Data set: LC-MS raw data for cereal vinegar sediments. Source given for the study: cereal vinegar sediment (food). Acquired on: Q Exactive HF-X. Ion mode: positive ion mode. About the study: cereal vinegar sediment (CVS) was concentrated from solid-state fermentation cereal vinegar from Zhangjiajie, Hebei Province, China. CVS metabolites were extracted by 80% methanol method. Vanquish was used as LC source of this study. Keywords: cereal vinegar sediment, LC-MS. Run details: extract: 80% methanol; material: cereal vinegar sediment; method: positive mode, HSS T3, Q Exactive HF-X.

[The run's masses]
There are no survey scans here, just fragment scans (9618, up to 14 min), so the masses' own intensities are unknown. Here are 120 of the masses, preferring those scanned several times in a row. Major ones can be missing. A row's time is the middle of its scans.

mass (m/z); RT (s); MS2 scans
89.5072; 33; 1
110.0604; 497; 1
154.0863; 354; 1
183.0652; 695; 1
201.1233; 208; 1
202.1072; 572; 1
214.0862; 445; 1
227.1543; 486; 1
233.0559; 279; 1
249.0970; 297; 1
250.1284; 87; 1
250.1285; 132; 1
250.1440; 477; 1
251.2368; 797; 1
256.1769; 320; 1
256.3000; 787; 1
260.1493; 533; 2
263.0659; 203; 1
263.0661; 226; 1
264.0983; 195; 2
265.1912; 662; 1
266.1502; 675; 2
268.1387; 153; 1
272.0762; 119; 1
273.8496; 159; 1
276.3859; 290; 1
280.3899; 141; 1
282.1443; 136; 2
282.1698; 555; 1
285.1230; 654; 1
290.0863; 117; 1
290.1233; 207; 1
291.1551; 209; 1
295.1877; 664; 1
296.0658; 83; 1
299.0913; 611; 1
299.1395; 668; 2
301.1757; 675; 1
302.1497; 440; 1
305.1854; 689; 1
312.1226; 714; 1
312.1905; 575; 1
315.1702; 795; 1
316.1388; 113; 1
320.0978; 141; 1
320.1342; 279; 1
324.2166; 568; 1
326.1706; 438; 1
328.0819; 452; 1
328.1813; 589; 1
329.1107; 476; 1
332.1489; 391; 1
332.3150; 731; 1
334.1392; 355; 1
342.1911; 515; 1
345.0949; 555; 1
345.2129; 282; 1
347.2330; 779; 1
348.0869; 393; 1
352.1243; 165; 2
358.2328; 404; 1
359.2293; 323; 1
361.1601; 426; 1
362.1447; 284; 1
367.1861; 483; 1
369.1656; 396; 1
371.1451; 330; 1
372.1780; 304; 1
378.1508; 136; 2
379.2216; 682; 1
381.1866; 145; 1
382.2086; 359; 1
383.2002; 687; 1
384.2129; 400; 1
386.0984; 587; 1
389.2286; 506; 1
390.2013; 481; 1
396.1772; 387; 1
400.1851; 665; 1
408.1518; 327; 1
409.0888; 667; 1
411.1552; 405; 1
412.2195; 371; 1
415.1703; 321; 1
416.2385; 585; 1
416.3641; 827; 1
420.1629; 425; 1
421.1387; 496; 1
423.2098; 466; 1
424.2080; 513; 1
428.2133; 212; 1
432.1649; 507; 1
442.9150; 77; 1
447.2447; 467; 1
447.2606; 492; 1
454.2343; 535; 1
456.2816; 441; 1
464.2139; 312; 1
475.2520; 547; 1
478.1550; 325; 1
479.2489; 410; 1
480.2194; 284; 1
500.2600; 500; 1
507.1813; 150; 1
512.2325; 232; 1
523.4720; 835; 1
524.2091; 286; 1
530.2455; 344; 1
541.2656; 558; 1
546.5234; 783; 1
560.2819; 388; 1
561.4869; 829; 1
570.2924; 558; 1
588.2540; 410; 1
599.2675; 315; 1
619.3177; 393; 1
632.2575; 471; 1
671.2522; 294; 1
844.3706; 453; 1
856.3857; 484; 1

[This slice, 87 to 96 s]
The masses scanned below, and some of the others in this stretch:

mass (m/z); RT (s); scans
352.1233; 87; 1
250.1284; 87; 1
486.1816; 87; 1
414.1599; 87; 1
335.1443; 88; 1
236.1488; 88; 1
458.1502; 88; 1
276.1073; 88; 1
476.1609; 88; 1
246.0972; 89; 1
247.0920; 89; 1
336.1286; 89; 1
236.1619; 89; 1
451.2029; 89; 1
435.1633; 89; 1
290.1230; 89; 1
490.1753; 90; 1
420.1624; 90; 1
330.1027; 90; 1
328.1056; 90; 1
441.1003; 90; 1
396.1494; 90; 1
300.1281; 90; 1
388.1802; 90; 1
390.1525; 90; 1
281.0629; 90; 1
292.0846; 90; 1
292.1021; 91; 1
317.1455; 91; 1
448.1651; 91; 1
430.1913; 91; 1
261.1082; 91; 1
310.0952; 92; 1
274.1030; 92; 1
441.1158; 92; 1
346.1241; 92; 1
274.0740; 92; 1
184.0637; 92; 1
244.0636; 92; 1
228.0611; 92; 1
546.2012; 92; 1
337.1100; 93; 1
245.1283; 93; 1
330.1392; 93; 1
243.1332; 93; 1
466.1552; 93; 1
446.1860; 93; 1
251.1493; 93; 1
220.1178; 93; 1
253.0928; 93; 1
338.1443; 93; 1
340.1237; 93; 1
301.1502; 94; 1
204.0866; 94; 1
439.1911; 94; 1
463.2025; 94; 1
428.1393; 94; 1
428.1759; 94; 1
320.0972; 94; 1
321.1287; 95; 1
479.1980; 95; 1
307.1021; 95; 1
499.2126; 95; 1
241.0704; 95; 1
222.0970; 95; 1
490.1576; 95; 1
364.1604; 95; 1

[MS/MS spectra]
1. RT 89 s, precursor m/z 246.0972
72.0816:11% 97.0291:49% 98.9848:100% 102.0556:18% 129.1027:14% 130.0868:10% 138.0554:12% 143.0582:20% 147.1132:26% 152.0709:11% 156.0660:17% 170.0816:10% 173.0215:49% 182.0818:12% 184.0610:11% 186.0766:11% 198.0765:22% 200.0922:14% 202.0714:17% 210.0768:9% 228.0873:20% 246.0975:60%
Tentative composition C10H16NO6+. Another ion of the same compound would help confirm this. Confidence 0.67.
Assigned peaks:
  246.0975 precursor
  228.0873 C10H14NO5+ (loss of H2O)
  210.0768 C10H12NO4+ (loss of 2 H2O)
  202.0714 C8H12NO5+ (loss of C2H4O)
  200.0922 C9H14NO4+ (loss of CH2O2)
  198.0765 C9H12NO4+ (loss of CH4O2)
  186.0766 C8H12NO4+ (loss of C2H4O2)
  184.0610 C8H10NO4+ (loss of C2H6O2)
  182.0818 C9H12NO3+ (loss of CH2O2 + H2O)
  170.0816 C8H12NO3+ (loss of C2H4O3)
  156.0660 C7H10NO3+ (loss of C3H6O3)
  152.0709 C8H10NO2+ (loss of C2H6O4)
  138.0554 C7H8NO2+ (loss of C3H8O4)
  130.0868 C6H12NO2+ (loss of C4H4O4)
  102.0556 C4H8NO2+ (loss of C6H8O4)
  97.0291 C5H5O2+ (loss of C5H11NO4)
  72.0816 C4H10N+ (loss of C6H6O6)

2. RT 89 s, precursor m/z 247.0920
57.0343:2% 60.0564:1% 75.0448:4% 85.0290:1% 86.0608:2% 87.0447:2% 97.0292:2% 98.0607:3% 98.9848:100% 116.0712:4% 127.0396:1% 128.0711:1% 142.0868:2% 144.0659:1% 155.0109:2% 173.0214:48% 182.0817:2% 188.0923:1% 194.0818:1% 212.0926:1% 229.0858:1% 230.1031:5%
Tentative composition C9H15N2O6+. May be an in-source fragment. Much of the strong signal is not assigned to this ion.

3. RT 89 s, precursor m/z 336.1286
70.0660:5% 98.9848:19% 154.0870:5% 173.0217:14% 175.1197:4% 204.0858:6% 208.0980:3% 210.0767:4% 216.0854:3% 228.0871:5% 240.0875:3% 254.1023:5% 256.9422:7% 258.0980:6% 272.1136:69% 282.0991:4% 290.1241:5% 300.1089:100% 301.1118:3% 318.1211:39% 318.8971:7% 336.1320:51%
Reads as metal adduct ion. Confidence 0.53.

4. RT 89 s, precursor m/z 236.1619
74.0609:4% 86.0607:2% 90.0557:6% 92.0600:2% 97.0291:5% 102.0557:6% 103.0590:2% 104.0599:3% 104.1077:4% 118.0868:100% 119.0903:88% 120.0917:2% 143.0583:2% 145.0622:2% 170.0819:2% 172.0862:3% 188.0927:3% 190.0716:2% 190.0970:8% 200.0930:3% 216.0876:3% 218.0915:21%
By mass alone: 118.0868 C5H12NO2+, 102.0557 C4H8NO2+, 90.0557 C3H8NO2+.

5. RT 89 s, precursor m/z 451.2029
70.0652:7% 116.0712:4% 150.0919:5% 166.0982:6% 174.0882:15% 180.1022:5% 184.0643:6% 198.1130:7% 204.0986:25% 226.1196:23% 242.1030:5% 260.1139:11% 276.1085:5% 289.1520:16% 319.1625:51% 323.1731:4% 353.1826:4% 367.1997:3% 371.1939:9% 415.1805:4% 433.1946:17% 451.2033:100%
C17H31N4O10+; most likely C17H30N4O10 as [M+H]+. No structure assigned. Confidence 0.87.
Assigned peaks:
  451.2033 precursor
  433.1946 C17H29N4O9+ (loss of H2O)
  323.1731 C15H23N4O4+
  319.1625 C12H23N4O6+ (loss of C5H8O4)
  289.1520 C11H21N4O5+ (loss of C6H10O5)
  276.1085 C11H18NO7+ (loss of C6H13N3O3)
  260.1139 C11H18NO6+ (loss of C6H13N3O4)
  242.1030 C11H16NO5+
  226.1196 C10H16N3O3+
  204.0986 C7H14N3O4+
  198.1130 C10H16NO3+
  184.0643 C11H8N2O+•
  180.1022 C10H14NO2+
  174.0882 C6H12N3O3+
  166.0982 C8H12N3O+
  150.0919 C9H12NO+
  116.0712 C5H10NO2+
  70.0652 C4H8N+

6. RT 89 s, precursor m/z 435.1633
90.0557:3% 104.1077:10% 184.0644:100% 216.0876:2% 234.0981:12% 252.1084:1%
Tentative formulas, best first: C16H28N4O8P+, score 0.10. By mass alone: 104.1077 C5H14NO+.

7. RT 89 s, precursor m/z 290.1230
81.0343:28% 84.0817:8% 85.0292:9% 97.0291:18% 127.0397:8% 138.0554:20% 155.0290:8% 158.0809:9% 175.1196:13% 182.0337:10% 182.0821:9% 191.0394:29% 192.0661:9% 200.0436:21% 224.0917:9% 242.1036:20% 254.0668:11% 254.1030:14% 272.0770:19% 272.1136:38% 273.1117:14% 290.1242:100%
Neutral losses: H2O to 272.1136, 2 H2O to 254.1030, C5H8O4 to 158.0809. By mass alone: 138.0554 C7H8NO2+, 127.0397 C6H7O3+, 97.0291 C5H5O2+, 85.0292 C4H5O2+, 84.0817 C5H10N+, 81.0343 C5H5O+. Often a marker: 84.0817 (lysine or pipecolate immonium); isomers are possible.

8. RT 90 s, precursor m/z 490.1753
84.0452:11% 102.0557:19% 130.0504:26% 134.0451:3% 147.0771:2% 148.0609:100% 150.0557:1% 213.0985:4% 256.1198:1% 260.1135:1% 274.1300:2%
Likely magnesium adduct ion: MgC17H30N4O11+. Confidence 0.56.

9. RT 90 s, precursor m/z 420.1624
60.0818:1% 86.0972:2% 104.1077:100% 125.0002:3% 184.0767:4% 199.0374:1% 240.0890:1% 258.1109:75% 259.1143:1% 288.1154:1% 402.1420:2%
Tentative formulas, best first: C19H27NNaO8+, score 0.55. If right, neutral C19H27NO8, [M+Na]+. Under C19H27NNaO8+: fragments: 258.1109 C13H17NNaO3+, 104.1077 C5H14NO+. Neutral losses: C6H10O5 to 258.1109.

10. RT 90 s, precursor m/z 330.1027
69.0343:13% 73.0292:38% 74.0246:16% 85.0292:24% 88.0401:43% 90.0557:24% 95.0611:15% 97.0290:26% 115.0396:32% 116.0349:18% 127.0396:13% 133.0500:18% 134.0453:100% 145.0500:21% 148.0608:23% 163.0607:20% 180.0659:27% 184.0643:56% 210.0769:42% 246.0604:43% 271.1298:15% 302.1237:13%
By mass alone: 127.0396 C6H7O3+, 116.0349 C4H6NO3+, 115.0396 C5H7O3+, 97.0290 C5H5O2+, 95.0611 C5H7N2+, 90.0557 C3H8NO2+, 88.0401 C3H6NO2+, 85.0292 C4H5O2+, 74.0246 C2H4NO2+, 73.0292 C3H5O2+, 69.0343 C4H5O+.

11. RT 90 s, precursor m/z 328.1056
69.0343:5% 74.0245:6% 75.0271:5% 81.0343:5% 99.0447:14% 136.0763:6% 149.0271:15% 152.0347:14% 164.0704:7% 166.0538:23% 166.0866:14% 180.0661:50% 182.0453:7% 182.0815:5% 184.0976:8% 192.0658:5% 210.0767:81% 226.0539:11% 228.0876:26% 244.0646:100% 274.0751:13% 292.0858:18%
C11H22NO8S+; most likely C11H21NO8S as [M+H]+. No structure assigned. Confidence 0.92. Likely class: Carboxylic acids and derivatives.
Chance of each structure for C11H21NO8S [M+H]+:
  CS(=O)CCC(NCC(=O)C(O)C(O)C(O)CO)C(=O)O (in silico) (0.13)
  something else (0.87)
Assigned peaks:
  292.0858 C11H18NO6S+ (loss of 2 H2O)
  274.0751 C11H16NO5S+ (loss of 3 H2O)
  244.0646 C10H14NO4S+
  228.0876 C10H14NO5+
  226.0539 C10H12NO3S+
  210.0767 C10H12NO4+
  192.0658 C10H10NO3+
  184.0976 C9H14NO3+
  182.0815 C9H12NO3+
  182.0453 C8H8NO4+
  180.0661 C9H10NO3+
  166.0866 C9H12NO2+
  166.0538 C5H12NO3S+ (loss of C6H10O5)
  164.0704 C9H10NO2+
  152.0347 C7H6NO3+
  149.0271 C5H9O3S+ (loss of C6H13NO5)
  136.0763 C8H10NO+
  99.0447 C5H7O2+
  81.0343 C5H5O+
  75.0271 C3H7S+
  74.0245 C2H4NO2+
  69.0343 C4H5O+

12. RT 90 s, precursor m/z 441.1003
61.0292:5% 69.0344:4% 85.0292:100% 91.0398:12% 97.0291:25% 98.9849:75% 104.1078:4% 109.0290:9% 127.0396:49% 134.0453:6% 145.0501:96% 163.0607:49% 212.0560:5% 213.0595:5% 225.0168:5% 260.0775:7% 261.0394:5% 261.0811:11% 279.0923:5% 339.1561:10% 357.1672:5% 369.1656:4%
C12H26O15P+; most likely C12H25O15P as [M+H]+. No structure assigned. Confidence 0.84.
Assigned peaks:
  225.0168 C6H10O7P+
  163.0607 C6H11O5+
  145.0501 C6H9O4+
  127.0396 C6H7O3+
  109.0290 C6H5O2+
  98.9849 H4O4P+
  97.0291 C5H5O2+
  91.0398 C3H7O3+
  85.0292 C4H5O2+
  69.0344 C4H5O+
  61.0292 C2H5O2+

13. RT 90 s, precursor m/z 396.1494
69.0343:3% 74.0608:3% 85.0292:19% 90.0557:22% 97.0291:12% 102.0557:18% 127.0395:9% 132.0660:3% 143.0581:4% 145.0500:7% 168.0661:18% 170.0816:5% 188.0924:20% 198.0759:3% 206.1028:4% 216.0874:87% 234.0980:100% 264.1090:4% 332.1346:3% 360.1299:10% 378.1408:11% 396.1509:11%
Composition C15H26NO11+; not identified further. Confidence 1.00.
Assigned peaks:
  396.1509 precursor
  378.1408 C15H24NO10+ (loss of H2O)
  360.1299 C15H22NO9+ (loss of 2 H2O)
  234.0980 C9H16NO6+ (loss of C6H10O5)
  216.0874 C9H14NO5+ (loss of C6H12O6)
  206.1028 C8H16NO5+ (loss of C7H10O6)
  188.0924 C8H14NO4+
  170.0816 C8H12NO3+
  168.0661 C8H10NO3+
  145.0500 C6H9O4+
  127.0395 C6H7O3+
  102.0557 C4H8NO2+
  97.0291 C5H5O2+
  90.0557 C3H8NO2+
  85.0292 C4H5O2+

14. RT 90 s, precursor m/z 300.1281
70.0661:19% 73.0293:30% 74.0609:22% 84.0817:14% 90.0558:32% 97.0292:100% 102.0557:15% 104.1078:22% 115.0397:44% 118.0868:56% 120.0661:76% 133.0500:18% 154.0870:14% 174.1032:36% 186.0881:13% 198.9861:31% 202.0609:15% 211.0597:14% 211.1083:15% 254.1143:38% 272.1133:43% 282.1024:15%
Tentative formulas, best first: C10H22NO9+, score 0.28. Neutral losses: C6H12O6 to 120.0661. By mass alone: 174.1032 C10H12N3+, 154.0870 C8H12NO2+, 120.0661 C4H10NO3+, 118.0868 C5H12NO2+, 115.0397 C5H7O3+, 104.1078 C5H14NO+, 102.0557 C4H8NO2+, 97.0292 C5H5O2+, 90.0558 C3H8NO2+, 84.0817 C5H10N+, 74.0609 C3H8NO+, 73.0293 C3H5O2+, 70.0661 C4H8N+. Often a marker: 104.1078 (choline), 70.0661 (proline immonium); isomers are possible.

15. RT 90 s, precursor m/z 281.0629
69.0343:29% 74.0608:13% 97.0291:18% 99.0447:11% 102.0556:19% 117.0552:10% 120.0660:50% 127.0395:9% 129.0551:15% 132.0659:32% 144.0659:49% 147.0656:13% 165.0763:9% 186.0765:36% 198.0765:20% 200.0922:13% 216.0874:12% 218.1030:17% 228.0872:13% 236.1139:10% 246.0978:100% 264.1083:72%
By mass alone: 129.0551 C6H9O3+, 127.0395 C6H7O3+, 120.0660 C4H10NO3+, 117.0552 C5H9O3+, 99.0447 C5H7O2+, 97.0291 C5H5O2+, 74.0608 C3H8NO+, 69.0343 C4H5O+.

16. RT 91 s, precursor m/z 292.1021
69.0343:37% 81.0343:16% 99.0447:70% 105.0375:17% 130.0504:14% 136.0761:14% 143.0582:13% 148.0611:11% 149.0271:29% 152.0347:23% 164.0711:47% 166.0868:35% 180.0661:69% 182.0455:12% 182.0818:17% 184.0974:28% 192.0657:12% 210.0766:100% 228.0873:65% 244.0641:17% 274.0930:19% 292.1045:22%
Composition C11H18NO8+; not identified further. Confidence 0.93.
Assigned peaks:
  292.1045 precursor
  274.0930 C11H16NO7+ (loss of H2O)
  228.0873 C10H14NO5+ (loss of CH2O2 + H2O)
  210.0766 C10H12NO4+
  192.0657 C10H10NO3+
  184.0974 C9H14NO3+ (loss of C2H4O5)
  182.0818 C9H12NO3+ (loss of C2H6O5)
  182.0455 C8H8NO4+
  180.0661 C9H10NO3+
  166.0868 C9H12NO2+ (loss of C2H6O6)
  164.0711 C9H10NO2+
  152.0347 C7H6NO3+
  148.0611 C5H10NO4+ (loss of C6H8O4)
  136.0761 C8H10NO+ (loss of C3H8O7)
  130.0504 C5H8NO3+ (loss of C6H10O5)
  99.0447 C5H7O2+ (loss of C6H11NO6)
  81.0343 C5H5O+
  69.0343 C4H5O+

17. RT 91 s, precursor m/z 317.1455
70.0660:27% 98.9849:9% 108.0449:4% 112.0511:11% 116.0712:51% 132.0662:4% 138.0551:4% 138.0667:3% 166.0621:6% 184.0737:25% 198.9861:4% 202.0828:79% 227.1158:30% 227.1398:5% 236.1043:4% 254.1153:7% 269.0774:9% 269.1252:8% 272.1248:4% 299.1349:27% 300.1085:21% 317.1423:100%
Tentative formulas, best first: C12H21N4O6+, score 0.84. If right, neutral C12H20N4O6, [M+H]+. Under C12H21N4O6+: assigned product ions: 272.1248 C11H18N3O5+, 269.1252 C11H17N4O4+, 254.1153 C11H16N3O4+, 236.1043 C11H14N3O3+, 227.1398 C11H19N2O3+, 227.1158 C9H15N4O3+, 202.0828 C7H12N3O4+, 166.0621 C7H8N3O2+, 138.0667 C6H8N3O+, 138.0551 C7H8NO2+, 132.0662 C5H10NO3+, 116.0712 C5H10NO2+, 112.0511 C4H6N3O+, 108.0449 C6H6NO+, 70.0660 C4H8N+.

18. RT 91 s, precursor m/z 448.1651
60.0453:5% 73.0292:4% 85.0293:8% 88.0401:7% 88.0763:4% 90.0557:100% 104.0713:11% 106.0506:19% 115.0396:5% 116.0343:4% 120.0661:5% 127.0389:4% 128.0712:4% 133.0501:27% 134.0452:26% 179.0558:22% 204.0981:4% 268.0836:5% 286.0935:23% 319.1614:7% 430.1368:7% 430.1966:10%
Tentative formulas, best first: C15H30NO14+, score 0.51. Under C15H30NO14+: peaks explained: 286.0935 C12H16NO7+, 268.0836 C12H14NO6+, 179.0558 C6H11O6+, 133.0501 C5H9O4+, 127.0389 C6H7O3+, 115.0396 C5H7O3+, 85.0293 C4H5O2+, 73.0292 C3H5O2+.

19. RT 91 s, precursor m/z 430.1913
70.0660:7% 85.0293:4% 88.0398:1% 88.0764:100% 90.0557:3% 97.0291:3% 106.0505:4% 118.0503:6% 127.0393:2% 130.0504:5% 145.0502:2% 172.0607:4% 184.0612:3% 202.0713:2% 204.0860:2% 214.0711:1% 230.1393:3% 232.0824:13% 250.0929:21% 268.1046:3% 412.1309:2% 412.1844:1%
Tentative composition C16H32NO12+. Confidence 0.57.
Assigned peaks:
  250.0929 C9H16NO7+ (loss of C7H16O5)
  232.0824 C9H14NO6+
  130.0504 C5H8NO3+
  118.0503 C4H8NO3+
  106.0505 C3H8NO3+
  88.0764 C4H10NO+
  85.0293 C4H5O2+
  70.0660 C4H8N+

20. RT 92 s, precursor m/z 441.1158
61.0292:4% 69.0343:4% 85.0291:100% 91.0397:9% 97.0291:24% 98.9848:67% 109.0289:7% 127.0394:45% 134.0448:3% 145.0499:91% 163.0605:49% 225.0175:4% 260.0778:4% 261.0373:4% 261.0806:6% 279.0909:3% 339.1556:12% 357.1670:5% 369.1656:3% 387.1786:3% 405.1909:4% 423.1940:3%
Tentative formulas, best first: C21H22NaO9+, score 0.45. By mass alone: 127.0394 C6H7O3+, 109.0289 C6H5O2+, 97.0291 C5H5O2+, 91.0397 C3H7O3+, 85.0291 C4H5O2+.

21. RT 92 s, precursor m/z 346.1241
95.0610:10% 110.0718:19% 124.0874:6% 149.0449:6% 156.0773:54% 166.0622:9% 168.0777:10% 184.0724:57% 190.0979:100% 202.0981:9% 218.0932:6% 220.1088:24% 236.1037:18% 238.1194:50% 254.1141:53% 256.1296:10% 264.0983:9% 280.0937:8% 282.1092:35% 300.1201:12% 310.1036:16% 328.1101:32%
Formula only (level 4): C13H19N3O8, [M+H]+.
Assigned peaks:
  310.1036 C13H16N3O6+ (loss of 2 H2O)
  300.1201 C12H18N3O6+ (loss of CH2O2)
  282.1092 C12H16N3O5+ (loss of CH2O2 + H2O)
  280.0937 C12H14N3O5+
  264.0983 C12H14N3O4+
  256.1296 C11H18N3O4+ (loss of C2H2O4)
  254.1141 C11H16N3O4+ (loss of C2H4O4)
  238.1194 C11H16N3O3+ (loss of C2H4O5)
  236.1037 C11H14N3O3+ (loss of C2H6O5)
  220.1088 C11H14N3O2+ (loss of C2H6O6)
  218.0932 C11H12N3O2+
  202.0981 C11H12N3O+
  190.0979 C10H12N3O+ (loss of C3H8O7)
  168.0777 C7H10N3O2+ (loss of C6H10O6)
  166.0622 C7H8N3O2+ (loss of C6H12O6)
  156.0773 C6H10N3O2+ (loss of C7H10O6)
  149.0449 C5H9O5+ (loss of C8H11N3O3)
  124.0874 C6H10N3+
  110.0718 C5H8N3+
  95.0610 C5H7N2+

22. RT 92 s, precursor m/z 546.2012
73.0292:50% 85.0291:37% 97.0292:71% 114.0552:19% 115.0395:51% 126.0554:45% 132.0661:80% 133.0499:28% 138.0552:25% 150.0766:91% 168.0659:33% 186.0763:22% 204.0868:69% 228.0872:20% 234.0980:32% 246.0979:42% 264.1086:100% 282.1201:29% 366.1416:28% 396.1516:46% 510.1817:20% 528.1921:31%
Neutral losses: H2O to 528.1921, 2 H2O to 510.1817. By mass alone: 132.0661 C5H10NO3+, 126.0554 C6H8NO2+, 115.0395 C5H7O3+, 114.0552 C5H8NO2+, 97.0292 C5H5O2+, 85.0291 C4H5O2+, 73.0292 C3H5O2+.

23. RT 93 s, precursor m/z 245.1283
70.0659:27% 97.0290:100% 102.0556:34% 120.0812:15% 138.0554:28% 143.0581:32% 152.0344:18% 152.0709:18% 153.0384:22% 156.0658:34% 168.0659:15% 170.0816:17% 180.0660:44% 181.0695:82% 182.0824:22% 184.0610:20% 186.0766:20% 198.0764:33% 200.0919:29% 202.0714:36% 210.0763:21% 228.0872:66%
Tentative composition C14H17N2O2+.

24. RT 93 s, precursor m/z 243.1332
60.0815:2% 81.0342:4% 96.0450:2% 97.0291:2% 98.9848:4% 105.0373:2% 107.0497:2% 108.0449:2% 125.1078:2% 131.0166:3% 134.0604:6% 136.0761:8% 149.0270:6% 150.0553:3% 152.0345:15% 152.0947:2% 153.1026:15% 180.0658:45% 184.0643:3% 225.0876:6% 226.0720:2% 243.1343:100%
By mass alone: 136.0761 C8H10NO+, 97.0291 C5H5O2+, 96.0450 C5H6NO+, 81.0342 C5H5O+. Often a marker: 136.0761 (tyrosine immonium); isomers are possible.

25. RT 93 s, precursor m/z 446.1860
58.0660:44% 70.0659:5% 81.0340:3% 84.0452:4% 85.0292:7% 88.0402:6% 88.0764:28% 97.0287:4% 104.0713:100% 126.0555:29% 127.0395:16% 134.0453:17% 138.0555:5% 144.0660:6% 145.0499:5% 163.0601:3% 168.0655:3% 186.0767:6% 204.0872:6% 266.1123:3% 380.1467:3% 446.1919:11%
Tentative composition C16H32NO13+. Another ion of the same compound would help confirm this. Confidence 0.90.
Assigned peaks:
  446.1919 precursor
  204.0872 C8H14NO5+
  186.0767 C8H12NO4+
  145.0499 C6H9O4+
  144.0660 C6H10NO3+
  138.0555 C7H8NO2+
  134.0453 C4H8NO4+
  127.0395 C6H7O3+
  126.0555 C6H8NO2+
  104.0713 C4H10NO2+
  88.0764 C4H10NO+
  88.0402 C3H6NO2+
  85.0292 C4H5O2+
  70.0659 C4H8N+
  58.0660 C3H8N+

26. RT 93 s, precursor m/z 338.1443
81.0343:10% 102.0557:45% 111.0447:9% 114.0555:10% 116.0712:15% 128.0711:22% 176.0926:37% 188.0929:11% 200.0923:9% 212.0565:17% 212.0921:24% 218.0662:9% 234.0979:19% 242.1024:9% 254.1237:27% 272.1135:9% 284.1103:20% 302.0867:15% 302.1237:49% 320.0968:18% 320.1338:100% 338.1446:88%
C13H24NO9+; most likely C13H23NO9 as [M+H]+. No structure assigned. Confidence 0.80.
Assigned peaks:
  338.1446 precursor
  302.1237 C13H20NO7+ (loss of 2 H2O)
  272.1135 C12H18NO6+
  254.1237 C9H20NO7+ (loss of C4H4O2)
  234.0979 C9H16NO6+ (loss of C4H8O3)
  218.0662 C8H12NO6+ (loss of C5H12O3)
  212.0921 C10H14NO4+
  200.0923 C9H14NO4+ (loss of C4H10O5)
  188.0929 C8H14NO4+ (loss of C5H10O5)
  176.0926 C7H14NO4+ (loss of C6H10O5)
  128.0711 C6H10NO2+
  116.0712 C5H10NO2+
  114.0555 C5H8NO2+
  111.0447 C6H7O2+
  102.0557 C4H8NO2+
  81.0343 C5H5O+

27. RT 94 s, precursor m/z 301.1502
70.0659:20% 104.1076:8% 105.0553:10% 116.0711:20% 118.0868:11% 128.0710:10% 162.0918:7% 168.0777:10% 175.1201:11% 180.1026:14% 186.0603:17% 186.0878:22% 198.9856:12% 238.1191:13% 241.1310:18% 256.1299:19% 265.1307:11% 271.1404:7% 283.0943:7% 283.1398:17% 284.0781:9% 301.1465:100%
Tentative formulas, best first: C12H21N4O5+, score 0.73. If right, neutral C12H20N4O5, [M+H]+. Under C12H21N4O5+: assigned product ions: 271.1404 C11H19N4O4+, 265.1307 C12H17N4O3+, 256.1299 C11H18N3O4+, 241.1310 C10H17N4O3+, 238.1191 C11H16N3O3+, 186.0878 C7H12N3O3+, 180.1026 C10H14NO2+, 175.1201 C6H15N4O2+, 168.0777 C7H10N3O2+, 162.0918 C10H12NO+, 128.0710 C6H10NO2+, 118.0868 C5H12NO2+, 116.0711 C5H10NO2+, 105.0553 C4H9O3+, 104.1076 C5H14NO+, 70.0659 C4H8N+. Neutral losses: CH2O to 271.1404, 2 H2O to 265.1307, CH3NO to 256.1299, C2H4O2 to 241.1310.

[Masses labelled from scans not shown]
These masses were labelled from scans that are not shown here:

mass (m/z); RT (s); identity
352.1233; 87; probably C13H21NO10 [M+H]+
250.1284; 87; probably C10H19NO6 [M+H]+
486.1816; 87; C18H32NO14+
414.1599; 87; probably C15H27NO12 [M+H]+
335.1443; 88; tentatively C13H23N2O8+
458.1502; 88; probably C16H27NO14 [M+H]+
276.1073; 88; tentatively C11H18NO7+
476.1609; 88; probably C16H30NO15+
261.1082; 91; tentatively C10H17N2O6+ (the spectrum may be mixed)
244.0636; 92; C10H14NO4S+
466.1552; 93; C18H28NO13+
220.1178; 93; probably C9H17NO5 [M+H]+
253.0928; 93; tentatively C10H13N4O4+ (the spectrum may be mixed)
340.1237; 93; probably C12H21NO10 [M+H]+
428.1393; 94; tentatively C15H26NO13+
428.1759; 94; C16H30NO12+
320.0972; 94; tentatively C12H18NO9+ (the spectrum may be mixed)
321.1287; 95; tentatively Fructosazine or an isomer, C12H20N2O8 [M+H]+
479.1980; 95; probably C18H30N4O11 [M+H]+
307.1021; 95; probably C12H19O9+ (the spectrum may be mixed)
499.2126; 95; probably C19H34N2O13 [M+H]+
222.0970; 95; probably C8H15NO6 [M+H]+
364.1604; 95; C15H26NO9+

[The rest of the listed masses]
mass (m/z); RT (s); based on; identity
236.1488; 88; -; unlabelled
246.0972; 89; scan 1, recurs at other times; tentatively C10H16NO6+ (perhaps background, or a peak's tail)
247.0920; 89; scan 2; tentatively C9H15N2O6+ (the spectrum may be mixed)
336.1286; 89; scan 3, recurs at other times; probably a metal adduct ion (perhaps background, or a peak's tail)
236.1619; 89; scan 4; unlabelled
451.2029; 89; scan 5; probably C17H30N4O10 [M+H]+
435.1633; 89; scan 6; unlabelled
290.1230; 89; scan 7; unlabelled
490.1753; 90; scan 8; probably a magnesium adduct ion
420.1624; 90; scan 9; unlabelled
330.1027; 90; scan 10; unlabelled
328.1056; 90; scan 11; probably C11H21NO8S [M+H]+
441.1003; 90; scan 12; probably C12H25O15P [M+H]+
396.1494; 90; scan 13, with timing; probably [M+H-H2O]+ of the molecule that gives 414.1599 (C15H27NO12)
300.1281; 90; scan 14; unlabelled
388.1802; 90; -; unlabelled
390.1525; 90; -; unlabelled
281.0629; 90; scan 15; unlabelled
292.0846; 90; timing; probably [M+H-2H2O]+ of the molecule that gives 328.1056 (C11H21NO8S)
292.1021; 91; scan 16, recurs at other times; C11H18NO8+ (perhaps background, or a peak's tail)
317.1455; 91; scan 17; unlabelled
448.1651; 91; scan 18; unlabelled
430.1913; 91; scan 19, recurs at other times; tentatively C16H32NO12+ (perhaps background, or a peak's tail)
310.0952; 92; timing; probably [M+H-H2O]+ of the molecule that gives 328.1056 (C11H21NO8S)
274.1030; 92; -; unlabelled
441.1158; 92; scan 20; unlabelled
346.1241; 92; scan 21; probably C13H19N3O8 [M+H]+
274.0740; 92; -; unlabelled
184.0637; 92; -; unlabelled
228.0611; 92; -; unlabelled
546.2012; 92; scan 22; unlabelled
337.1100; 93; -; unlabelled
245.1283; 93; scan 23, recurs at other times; tentatively C14H17N2O2+ (perhaps background, or a peak's tail)
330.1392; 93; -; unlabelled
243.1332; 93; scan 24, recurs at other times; unlabelled (perhaps background, or a peak's tail)
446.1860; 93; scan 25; tentatively C16H32NO13+
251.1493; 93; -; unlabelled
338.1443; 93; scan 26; probably C13H23NO9 [M+H]+
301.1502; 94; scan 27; unlabelled
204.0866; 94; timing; probably [M+H-H2O]+ of the molecule that gives 222.0970 (C8H15NO6)
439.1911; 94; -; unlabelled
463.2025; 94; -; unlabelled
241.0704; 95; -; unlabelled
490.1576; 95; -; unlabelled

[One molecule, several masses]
- At 87 s, 2 masses probably come from one molecule, C15H27NO12: 414.1599 [M+H]+ and 396.1494 [M+H-H2O]+.
- At 90 s, 3 masses probably come from one molecule, C11H21NO8S: 328.1056 [M+H]+, 310.0952 [M+H-H2O]+ and 292.0846 [M+H-2H2O]+.
- At 95 s, 2 masses probably come from one molecule, C8H15NO6: 222.0970 [M+H]+ and 204.0866 [M+H-H2O]+.